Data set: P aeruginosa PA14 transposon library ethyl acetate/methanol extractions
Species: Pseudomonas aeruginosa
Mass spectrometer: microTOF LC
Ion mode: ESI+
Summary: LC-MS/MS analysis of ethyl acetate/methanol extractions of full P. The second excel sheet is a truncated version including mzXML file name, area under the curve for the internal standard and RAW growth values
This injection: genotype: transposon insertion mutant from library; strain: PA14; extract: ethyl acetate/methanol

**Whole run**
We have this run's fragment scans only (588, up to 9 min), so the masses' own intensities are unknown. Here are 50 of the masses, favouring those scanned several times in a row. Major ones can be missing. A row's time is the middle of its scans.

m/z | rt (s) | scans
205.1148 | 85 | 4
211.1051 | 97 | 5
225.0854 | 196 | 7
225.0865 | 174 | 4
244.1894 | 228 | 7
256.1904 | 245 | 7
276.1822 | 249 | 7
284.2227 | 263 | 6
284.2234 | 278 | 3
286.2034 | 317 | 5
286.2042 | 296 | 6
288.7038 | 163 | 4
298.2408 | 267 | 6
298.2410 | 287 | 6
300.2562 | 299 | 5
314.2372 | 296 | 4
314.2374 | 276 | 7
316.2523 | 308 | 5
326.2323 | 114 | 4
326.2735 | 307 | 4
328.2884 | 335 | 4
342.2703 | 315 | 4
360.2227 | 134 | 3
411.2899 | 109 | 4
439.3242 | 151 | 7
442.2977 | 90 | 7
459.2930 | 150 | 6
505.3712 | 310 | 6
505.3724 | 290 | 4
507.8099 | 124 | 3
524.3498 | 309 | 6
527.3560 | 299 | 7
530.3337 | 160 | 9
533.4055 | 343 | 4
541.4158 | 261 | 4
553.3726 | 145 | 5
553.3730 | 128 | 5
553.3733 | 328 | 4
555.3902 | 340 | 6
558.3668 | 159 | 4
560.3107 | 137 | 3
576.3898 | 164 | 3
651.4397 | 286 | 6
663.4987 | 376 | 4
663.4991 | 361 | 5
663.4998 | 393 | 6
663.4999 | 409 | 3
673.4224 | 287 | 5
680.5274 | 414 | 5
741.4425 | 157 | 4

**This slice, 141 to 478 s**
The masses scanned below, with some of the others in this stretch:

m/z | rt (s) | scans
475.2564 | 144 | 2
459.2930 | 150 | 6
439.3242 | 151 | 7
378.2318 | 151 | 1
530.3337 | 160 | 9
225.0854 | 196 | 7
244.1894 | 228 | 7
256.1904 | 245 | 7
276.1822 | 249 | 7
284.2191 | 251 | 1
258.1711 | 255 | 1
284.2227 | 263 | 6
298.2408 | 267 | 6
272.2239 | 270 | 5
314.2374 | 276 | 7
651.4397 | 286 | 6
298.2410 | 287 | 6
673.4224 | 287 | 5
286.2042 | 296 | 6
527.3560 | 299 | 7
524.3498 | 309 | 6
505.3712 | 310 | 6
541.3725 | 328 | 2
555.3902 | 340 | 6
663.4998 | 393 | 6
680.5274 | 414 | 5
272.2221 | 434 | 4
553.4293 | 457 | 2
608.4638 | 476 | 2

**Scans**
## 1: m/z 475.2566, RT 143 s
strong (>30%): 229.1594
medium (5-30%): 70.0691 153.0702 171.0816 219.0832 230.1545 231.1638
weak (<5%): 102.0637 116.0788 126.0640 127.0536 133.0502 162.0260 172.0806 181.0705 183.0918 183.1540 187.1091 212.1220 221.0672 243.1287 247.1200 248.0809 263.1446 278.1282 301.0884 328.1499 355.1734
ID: Ion C24H35N4O6+, likely [M+H]+ of C24H34N4O6; structure open. A better scan would help confirm this. Estimated probability 0.87.
Candidates for C24H34N4O6 [M+H]+, with the chance of each: CC(C)C(N)C(=O)N1CCCC1C(=O)NC(Cc1ccc(O)cc1)C(=O)N1CCCC1C(=O)O (in silico), p=15%; none of these, p=85%
Peak formulas, by exact mass: 230.1545 = C15H20NO+; 229.1594 = C16H21O+; 171.0816 = C12H11O+; 153.0702 = C12H9+

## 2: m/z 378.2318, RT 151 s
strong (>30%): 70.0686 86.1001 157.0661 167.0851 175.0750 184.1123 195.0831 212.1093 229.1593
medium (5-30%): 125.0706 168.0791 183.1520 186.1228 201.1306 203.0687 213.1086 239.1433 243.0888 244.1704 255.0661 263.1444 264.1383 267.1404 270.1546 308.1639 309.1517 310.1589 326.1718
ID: Best ion formula, uncertain: C18H36NO5S+. The call may need more than this one scan. Estimated probability 0.54.
Peak formulas, by exact mass: 267.1404 = C15H23O2S+; 263.1444 = C16H23OS+; 201.1306 = C11H21OS+; 195.0831 = C11H15OS+; 184.1123 = C13H14N+; 175.0750 = C11H11O2+; 168.0791 = C12H10N+; 167.0851 = C13H11+; 157.0661 = C11H9O+

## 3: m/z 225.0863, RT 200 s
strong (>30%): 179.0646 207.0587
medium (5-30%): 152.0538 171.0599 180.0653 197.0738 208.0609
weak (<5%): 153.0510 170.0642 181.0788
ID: Best ion formula, uncertain: C13H10N3O+. The selected precursor is its M+1 isotope peak.

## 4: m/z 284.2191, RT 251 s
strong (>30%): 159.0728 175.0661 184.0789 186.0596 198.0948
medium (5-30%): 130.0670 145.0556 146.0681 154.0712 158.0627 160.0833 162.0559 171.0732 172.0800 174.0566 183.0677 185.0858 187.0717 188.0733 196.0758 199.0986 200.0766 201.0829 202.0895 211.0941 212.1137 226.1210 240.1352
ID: Probably not a sample metabolite as such: calcium adduct ion, CaC14H32N2O+. Estimated probability 0.91.

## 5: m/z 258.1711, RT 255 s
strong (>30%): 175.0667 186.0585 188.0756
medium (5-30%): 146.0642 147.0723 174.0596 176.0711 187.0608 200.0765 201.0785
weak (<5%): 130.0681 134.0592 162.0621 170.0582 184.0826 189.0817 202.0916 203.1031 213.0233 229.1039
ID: Best ion formula, uncertain: C13H24NO4+. The call may need more than this one scan. Much of the strong signal is not assigned to this ion.

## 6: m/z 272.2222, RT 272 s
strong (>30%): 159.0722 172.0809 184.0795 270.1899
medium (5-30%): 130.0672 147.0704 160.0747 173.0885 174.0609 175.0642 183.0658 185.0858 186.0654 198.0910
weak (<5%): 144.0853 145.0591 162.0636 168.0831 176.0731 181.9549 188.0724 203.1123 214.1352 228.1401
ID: Best ion formula, uncertain: C15H30NO3+. A better scan would help confirm this.

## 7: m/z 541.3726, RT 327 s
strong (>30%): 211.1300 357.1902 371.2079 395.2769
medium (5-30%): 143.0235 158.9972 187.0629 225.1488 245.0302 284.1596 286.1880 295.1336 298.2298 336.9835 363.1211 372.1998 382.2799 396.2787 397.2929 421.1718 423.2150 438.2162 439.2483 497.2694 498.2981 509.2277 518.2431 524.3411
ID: Best ion formula, uncertain: C30H53O8+. This ion alone may not settle the call. Estimated probability 0.64.
Peak formulas, by exact mass: 397.2929 = C23H41O5+; 395.2769 = C23H39O5+; 371.2079 = C19H31O7+; 357.1902 = C18H29O7+; 295.1336 = C19H19O3+; 245.0302 = C9H9O8+; 225.1488 = C13H21O3+

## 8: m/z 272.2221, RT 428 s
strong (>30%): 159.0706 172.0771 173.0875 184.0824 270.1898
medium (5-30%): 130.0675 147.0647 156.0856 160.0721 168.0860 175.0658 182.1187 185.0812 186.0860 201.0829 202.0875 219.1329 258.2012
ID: Best ion formula, uncertain: C15H30NO3+. A better scan would help confirm this. Much of the strong signal is not assigned to this ion.

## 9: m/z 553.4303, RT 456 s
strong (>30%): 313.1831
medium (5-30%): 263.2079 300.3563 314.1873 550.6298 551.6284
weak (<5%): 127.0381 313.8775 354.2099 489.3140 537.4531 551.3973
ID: Best ion formula, uncertain: C34H58NaO4+. A better scan would help confirm this. Much of the strong signal is not assigned to this ion.

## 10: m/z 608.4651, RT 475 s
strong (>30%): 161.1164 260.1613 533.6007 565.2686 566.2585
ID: Best ion formula, uncertain: C32H67NO7P+.

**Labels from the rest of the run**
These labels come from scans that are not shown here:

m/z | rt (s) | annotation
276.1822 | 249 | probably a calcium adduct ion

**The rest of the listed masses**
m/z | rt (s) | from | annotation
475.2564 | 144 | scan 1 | probably C24H34N4O6 [M+H]+
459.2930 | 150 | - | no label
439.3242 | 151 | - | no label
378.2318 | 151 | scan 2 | tentatively C18H36NO5S+
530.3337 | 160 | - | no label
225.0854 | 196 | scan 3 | perhaps an isotope peak of C13H10N3O+
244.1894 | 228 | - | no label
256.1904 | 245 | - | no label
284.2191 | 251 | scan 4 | probably a calcium adduct ion
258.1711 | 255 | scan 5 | tentatively C13H24NO4+ (the spectrum may be mixed)
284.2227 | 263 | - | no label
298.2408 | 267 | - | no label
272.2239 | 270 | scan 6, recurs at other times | tentatively C15H30NO3+ (perhaps background, or a peak's tail)
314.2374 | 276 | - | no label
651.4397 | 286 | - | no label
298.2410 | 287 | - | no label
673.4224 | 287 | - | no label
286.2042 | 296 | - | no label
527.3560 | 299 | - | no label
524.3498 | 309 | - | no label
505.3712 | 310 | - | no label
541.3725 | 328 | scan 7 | tentatively C30H53O8+
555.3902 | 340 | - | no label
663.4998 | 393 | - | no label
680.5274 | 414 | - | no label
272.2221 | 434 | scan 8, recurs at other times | tentatively C15H30NO3+ (the spectrum may be mixed) (perhaps background, or a peak's tail)
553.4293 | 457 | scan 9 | tentatively C34H58NaO4+ (the spectrum may be mixed)
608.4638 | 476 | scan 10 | tentatively C32H67NO7P+